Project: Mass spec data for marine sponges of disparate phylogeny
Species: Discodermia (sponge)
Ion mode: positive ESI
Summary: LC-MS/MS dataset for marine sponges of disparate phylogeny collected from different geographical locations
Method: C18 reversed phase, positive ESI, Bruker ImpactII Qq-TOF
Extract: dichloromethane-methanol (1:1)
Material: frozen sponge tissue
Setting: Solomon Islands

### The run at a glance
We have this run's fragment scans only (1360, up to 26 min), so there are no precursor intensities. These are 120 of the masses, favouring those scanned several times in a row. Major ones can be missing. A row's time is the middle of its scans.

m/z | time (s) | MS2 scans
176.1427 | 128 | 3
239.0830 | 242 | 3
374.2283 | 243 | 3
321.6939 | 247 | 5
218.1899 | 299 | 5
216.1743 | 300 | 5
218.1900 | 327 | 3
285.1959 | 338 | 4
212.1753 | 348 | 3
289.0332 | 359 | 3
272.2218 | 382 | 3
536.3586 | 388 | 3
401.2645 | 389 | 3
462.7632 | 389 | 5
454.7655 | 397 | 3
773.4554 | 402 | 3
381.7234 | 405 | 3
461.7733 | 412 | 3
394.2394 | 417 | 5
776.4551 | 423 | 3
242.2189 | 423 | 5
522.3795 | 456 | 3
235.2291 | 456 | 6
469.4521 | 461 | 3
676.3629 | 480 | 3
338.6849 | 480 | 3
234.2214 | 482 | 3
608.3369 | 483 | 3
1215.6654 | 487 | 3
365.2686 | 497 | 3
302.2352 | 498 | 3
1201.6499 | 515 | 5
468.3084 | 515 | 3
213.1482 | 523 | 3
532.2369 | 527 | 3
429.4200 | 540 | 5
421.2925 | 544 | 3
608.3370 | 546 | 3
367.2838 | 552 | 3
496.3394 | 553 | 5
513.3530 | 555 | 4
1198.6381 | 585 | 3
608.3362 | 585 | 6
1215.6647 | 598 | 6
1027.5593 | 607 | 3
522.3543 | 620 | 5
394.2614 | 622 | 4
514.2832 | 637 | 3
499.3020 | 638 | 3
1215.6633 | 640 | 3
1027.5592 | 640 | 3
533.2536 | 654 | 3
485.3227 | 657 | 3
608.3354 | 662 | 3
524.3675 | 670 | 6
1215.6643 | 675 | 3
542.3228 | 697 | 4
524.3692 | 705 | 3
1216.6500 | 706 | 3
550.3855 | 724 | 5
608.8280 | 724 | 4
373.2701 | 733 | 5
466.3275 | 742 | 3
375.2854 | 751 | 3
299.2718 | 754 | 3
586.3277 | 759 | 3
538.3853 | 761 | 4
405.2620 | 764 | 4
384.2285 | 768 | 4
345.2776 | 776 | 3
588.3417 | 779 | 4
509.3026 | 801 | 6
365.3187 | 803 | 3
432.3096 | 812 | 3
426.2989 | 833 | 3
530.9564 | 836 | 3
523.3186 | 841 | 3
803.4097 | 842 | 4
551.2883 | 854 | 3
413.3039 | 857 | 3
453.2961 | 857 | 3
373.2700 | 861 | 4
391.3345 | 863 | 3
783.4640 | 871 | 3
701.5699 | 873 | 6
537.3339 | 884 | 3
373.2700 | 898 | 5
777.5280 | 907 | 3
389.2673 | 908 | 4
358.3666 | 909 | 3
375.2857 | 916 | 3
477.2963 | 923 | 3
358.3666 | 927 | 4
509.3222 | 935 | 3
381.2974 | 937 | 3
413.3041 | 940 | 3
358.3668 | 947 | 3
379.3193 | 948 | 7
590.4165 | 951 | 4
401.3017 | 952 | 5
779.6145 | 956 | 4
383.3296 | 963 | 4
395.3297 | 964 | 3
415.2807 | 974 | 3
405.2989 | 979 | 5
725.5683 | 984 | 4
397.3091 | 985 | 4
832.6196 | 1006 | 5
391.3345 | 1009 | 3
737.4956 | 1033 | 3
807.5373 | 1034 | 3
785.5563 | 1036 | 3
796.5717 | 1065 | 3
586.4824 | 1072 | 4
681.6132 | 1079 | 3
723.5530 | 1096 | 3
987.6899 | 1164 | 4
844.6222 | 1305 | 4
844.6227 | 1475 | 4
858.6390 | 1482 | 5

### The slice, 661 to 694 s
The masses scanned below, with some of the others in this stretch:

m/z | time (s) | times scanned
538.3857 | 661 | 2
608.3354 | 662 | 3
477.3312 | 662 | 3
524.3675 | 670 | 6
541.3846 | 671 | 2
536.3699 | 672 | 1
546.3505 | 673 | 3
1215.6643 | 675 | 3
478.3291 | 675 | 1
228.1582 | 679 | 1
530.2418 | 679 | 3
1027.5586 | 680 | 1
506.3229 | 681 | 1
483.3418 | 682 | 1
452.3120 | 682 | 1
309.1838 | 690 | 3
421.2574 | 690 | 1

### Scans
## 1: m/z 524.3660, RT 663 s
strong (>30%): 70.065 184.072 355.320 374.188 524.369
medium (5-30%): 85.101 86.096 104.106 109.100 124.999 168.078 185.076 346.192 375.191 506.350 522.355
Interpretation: Best ion formula, uncertain: C26H55NO7P+. Confidence 0.52. Likely class: Glycerophospholipids.
Peaks:
  70.065 C4H8N+
  85.101 C6H13+
  86.096 C5H12N+
  104.106 C5H14NO+
  109.100 C8H13+
  124.999 C2H6O4P+
  168.078 C5H15NO3P+
  184.072 C5H15NO4P+
  355.320 C22H43O3+
  524.369 precursor

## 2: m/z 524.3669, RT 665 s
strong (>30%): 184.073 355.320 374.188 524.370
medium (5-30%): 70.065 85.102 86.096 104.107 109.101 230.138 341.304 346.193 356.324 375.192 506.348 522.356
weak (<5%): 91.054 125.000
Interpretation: [M+H]+ of LPC 18:0, C26H54NO7P (rule-based lipid annotation).
Peaks:
  70.065 C4H8N+
  85.102 C6H13+
  86.096 C5H12N+
  91.054 C7H7+
  104.107 C5H14NO+
  109.101 C8H13+
  125.000 C2H6O4P+
  184.073 C5H15NO4P+
  230.138 C11H20NO4+
  341.304 C21H41O3+
  355.320 C22H43O3+
  524.370 precursor

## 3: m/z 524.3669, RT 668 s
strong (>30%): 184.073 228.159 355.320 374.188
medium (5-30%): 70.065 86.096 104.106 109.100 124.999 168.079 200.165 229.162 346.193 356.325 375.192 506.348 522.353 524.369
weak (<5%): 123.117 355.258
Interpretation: lysophosphatidylcholine; LPC 18:0; C26H54NO7P; [M+H]+. Branching and the place of the chain on the backbone are not determined.
Peaks:
  70.065 C4H8N+
  86.096 C5H12N+
  104.106 C5H14NO+
  109.100 C8H13+
  123.117 C9H15+
  124.999 C2H6O4P+
  168.079 C5H15NO3P+
  184.073 C5H15NO4P+
  200.165 C11H22NO2+
  228.159 C12H22NO3+
  355.258 C17H40O5P+
  355.320 C22H43O3+
  524.369 precursor

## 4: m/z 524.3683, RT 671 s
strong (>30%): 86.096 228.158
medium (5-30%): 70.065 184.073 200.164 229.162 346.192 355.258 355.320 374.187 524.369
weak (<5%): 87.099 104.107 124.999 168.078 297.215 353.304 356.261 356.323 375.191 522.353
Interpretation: Best ion formula, uncertain: C26H55NO7P+. This scan alone may not settle the call. Confidence 0.84.
Peaks:
  70.065 C4H8N+
  86.096 C5H12N+
  104.107 C5H14NO+
  184.073 C5H15NO4P+
  200.164 C11H22NO2+
  228.158 C12H22NO3+
  355.258 C17H40O5P+
  355.320 C22H43O3+
  524.369 precursor

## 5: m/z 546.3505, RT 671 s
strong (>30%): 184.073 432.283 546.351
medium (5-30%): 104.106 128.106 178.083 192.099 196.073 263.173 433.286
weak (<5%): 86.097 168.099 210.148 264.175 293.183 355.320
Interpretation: Elutes with scan 2, and the two masses fit one molecule, C26H54NO7P, as [M+H]+ there and [M+Na]+ here. Without that clue: By mass alone: 104.106 C5H14NO+, 86.097 C5H12N+. No confident formula. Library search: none.

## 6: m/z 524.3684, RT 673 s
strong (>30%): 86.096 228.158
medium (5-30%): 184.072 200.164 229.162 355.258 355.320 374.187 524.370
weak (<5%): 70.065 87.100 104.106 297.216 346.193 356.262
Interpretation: Best ion formula, uncertain: C26H55NO7P+. Confidence 0.88. Likely class: Glycerophospholipids. This scan alone may not settle the call.
Peaks:
  86.096 C5H12N+
  184.072 C5H15NO4P+
  200.164 C11H22NO2+
  228.158 C12H22NO3+
  355.258 C17H40O5P+
  355.320 C22H43O3+
  524.370 precursor

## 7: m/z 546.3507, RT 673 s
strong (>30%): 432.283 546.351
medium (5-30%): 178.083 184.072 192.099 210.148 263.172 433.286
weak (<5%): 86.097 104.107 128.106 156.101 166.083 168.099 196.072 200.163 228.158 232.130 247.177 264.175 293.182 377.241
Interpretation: Appears at about the same time as scan 2, and the two masses fit one molecule, C26H54NO7P, as [M+H]+ there and [M+Na]+ here. From this scan alone: By mass alone: 104.107 C5H14NO+, 86.097 C5H12N+. Ranked ion formulas (unconfirmed): C28H53NO7P+ 0.08. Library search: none.

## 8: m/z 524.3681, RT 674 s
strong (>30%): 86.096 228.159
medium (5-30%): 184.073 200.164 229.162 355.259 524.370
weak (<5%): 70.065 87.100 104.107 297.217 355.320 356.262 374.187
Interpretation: Best ion formula, uncertain: C26H55NO7P+. Confidence 0.89. Likely class: Glycerophospholipids. This scan alone may not settle the call.
Peaks:
  86.096 C5H12N+
  184.073 C5H15NO4P+
  200.164 C11H22NO2+
  228.159 C12H22NO3+
  355.259 C17H40O5P+
  524.370 precursor

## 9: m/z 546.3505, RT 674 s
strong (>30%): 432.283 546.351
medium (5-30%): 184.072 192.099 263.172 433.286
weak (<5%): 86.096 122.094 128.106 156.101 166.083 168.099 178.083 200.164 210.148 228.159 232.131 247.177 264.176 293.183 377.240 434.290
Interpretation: Elutes with scan 2, and the two masses fit one molecule, C26H54NO7P, as [M+H]+ there and [M+Na]+ here. Without that clue: Best ion formula, uncertain: C28H49N3NaO6+. Confidence 0.64.
Peaks:
  86.096 C5H12N+
  128.106 C7H14NO+
  156.101 C8H14NO2+
  166.083 C7H13NNaO2+
  168.099 C7H15NNaO2+
  178.083 C8H13NNaO2+
  192.099 C9H15NNaO2+
  200.164 C11H22NO2+
  210.148 C12H20NO2+
  228.159 C12H22NO3+
  232.131 C12H19NNaO2+
  247.177 C13H24N2NaO+
  263.172 C13H24N2NaO2+
  546.351 precursor

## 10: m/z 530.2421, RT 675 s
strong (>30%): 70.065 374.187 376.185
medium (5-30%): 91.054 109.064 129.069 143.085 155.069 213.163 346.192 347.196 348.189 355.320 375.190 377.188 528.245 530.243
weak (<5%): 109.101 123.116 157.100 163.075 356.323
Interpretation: By mass alone: 143.085 C11H11+, 129.069 C10H9+, 91.054 C7H7+, 70.065 C4H8N+. No confident formula. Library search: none.

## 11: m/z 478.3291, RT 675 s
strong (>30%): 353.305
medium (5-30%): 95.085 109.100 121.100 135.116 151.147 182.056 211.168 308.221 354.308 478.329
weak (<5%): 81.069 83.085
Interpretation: Best ion formula, uncertain: C24H49NO6P+. This spectrum alone may not be enough to confirm it. Confidence 0.61.
Peaks:
  81.069 C6H9+
  83.085 C6H11+
  95.085 C7H11+
  109.100 C8H13+
  121.100 C9H13+
  135.116 C10H15+
  151.147 C11H19+
  182.056 C5H13NO4P+
  211.168 C13H23O2+
  353.305 C22H41O3+
  478.329 precursor

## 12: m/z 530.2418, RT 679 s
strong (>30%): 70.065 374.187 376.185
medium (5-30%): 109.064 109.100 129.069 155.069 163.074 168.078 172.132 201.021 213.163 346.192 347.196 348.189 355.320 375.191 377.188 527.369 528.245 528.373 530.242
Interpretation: By mass alone: 129.069 C10H9+, 109.100 C8H13+, 70.065 C4H8N+. No confident formula. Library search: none.

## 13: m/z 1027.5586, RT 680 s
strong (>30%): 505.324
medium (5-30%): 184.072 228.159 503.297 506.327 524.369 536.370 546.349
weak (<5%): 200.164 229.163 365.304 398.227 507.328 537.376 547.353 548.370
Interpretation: Best ion formula, uncertain: C52H87N2O14S2+. Confidence 0.61.
Peaks:
  228.159 C12H22NO3+
  365.304 C23H41O3+

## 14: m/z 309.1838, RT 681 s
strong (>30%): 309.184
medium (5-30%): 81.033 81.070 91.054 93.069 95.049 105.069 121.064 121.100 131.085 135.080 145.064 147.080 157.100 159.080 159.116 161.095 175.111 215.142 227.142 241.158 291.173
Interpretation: Composition C21H25O2+; not identified further. Confidence 1.00.
Ranked candidates for C21H24O2 [M+H]+:
  CC(C=CCc1ccoc1)=CC=CC(C)=CCCc1ccoc1 (in silico): 7%
  CC(=CCCc1ccoc1)CC#CC1(C)CCCc2ccoc21: 5%
  something else: 88%
Peaks:
  81.033 C5H5O+
  81.070 C6H9+
  91.054 C7H7+
  93.069 C7H9+
  95.049 C6H7O+
  105.069 C8H9+
  121.064 C8H9O+
  121.100 C9H13+
  131.085 C10H11+
  135.080 C9H11O+
  145.064 C10H9O+
  147.080 C10H11O+
  157.100 C12H13+
  159.080 C11H11O+
  159.116 C12H15+
  161.095 C11H13O+
  175.111 C12H15O+
  215.142 C15H19O+
  227.142 C16H19O+
  241.158 C17H21O+
  291.173 C21H23O+
  309.184 precursor

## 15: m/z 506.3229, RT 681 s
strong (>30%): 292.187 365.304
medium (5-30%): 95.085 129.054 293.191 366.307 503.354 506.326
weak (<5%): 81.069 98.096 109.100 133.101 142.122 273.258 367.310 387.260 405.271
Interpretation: lysophosphatidylethanolamine; LPE 20:2; C25H48NO7P; [M+H]+.
Peaks:
  95.085 C7H11+
  109.100 C8H13+
  129.054 C6H9O3+
  142.122 C8H16NO+
  365.304 C23H41O3+
  506.326 precursor

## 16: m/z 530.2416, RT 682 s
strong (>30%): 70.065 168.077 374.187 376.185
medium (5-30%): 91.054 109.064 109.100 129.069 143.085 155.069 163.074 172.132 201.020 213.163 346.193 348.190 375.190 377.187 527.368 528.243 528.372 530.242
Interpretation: By mass alone: 143.085 C11H11+, 129.069 C10H9+, 109.100 C8H13+, 91.054 C7H7+, 70.065 C4H8N+. No confident formula. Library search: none.

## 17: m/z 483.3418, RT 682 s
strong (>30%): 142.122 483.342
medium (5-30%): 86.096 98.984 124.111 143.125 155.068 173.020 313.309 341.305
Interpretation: By mass alone: 124.111 C8H14N+, 86.096 C5H12N+. No confident formula. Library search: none.

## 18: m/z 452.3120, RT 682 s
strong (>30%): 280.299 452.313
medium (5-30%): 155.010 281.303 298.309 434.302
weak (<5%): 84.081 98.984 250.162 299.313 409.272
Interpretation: A weak lead: LPE O-17:1, C22H46NO6P, [M+H]+. Confidence 0.63.
Peaks:
  84.081 C5H10N+
  98.984 H4O4P+
  155.010 C3H8O5P+
  280.299 C19H38N+
  298.309 C19H40NO+
  409.272 C20H42O6P+
  434.302 C22H45NO5P+
  452.313 precursor

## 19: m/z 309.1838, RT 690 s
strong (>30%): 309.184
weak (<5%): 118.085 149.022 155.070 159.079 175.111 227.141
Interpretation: Best ion formula, uncertain: C21H25O2+. Confidence 0.68.
Ranked candidates for C21H24O2 [M+H]+:
  2,2-Diallylbisphenol A, C=CCc1cc(C(C)(C)c2ccc(O)c(CC=C)c2)ccc1O: 28%
  C=CCOc1ccc(C(C)(C)c2ccc(OCC=C)cc2)cc1: 4%
  something else: 68%
Peaks:
  159.079 C11H11O+
  175.111 C12H15O+
  227.141 C16H19O+
  309.184 precursor

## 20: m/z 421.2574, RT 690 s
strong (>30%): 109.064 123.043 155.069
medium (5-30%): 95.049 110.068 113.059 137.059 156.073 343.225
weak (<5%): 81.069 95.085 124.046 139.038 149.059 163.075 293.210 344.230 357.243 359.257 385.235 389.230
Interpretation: Ion C24H37O6+, likely [M+H]+ of C24H36O6; structure open. Confidence 0.81.
Peaks:
  95.049 C6H7O+
  109.064 C7H9O+
  113.059 C6H9O2+
  123.043 C7H7O2+
  137.059 C8H9O2+
  155.069 C8H11O3+
  293.210 C18H29O3+
  343.225 C22H31O3+

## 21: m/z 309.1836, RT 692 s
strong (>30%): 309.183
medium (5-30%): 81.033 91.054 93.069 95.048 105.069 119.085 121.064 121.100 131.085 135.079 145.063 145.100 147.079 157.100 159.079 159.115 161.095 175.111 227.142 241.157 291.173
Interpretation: Composition C21H25O2+; not identified further. Confidence 1.00.
Ranked candidates for C21H24O2 [M+H]+:
  CC(C=CCc1ccoc1)=CC=CC(C)=CCCc1ccoc1 (in silico): 7%
  CC(=CCCc1ccoc1)CC#CC1(C)CCCc2ccoc21: 5%
  something else: 88%
Peaks:
  81.033 C5H5O+
  91.054 C7H7+
  93.069 C7H9+
  95.048 C6H7O+
  105.069 C8H9+
  119.085 C9H11+
  121.064 C8H9O+
  121.100 C9H13+
  131.085 C10H11+
  135.079 C9H11O+
  145.063 C10H9O+
  145.100 C11H13+
  147.079 C10H11O+
  157.100 C12H13+
  159.079 C11H11O+
  159.115 C12H15+
  161.095 C11H13O+
  175.111 C12H15O+
  227.142 C16H19O+
  241.157 C17H21O+
  291.173 C21H23O+
  309.183 precursor

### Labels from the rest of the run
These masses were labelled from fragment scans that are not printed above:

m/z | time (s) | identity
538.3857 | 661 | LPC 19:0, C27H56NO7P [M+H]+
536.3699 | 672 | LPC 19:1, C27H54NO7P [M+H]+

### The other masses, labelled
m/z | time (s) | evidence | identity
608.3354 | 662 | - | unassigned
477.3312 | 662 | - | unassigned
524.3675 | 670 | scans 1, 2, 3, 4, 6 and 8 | LPC 18:0, C26H54NO7P [M+H]+
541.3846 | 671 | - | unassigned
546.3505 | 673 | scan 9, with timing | tentatively C28H49N3NaO6+, though it may just be [M+Na]+ of the molecule that gives 524.3675 (LPC 18:0)
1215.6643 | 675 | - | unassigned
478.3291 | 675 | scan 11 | tentatively C24H49NO6P+
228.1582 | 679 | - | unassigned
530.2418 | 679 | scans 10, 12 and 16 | unassigned
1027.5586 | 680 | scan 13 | tentatively C52H87N2O14S2+
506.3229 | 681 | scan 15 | LPE 20:2, C25H48NO7P [M+H]+
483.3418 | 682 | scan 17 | unassigned
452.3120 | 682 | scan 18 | tentatively LPE O-17:1, C22H46NO6P [M+H]+
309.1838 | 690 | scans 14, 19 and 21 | C21H25O2+
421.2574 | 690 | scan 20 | probably C24H36O6 [M+H]+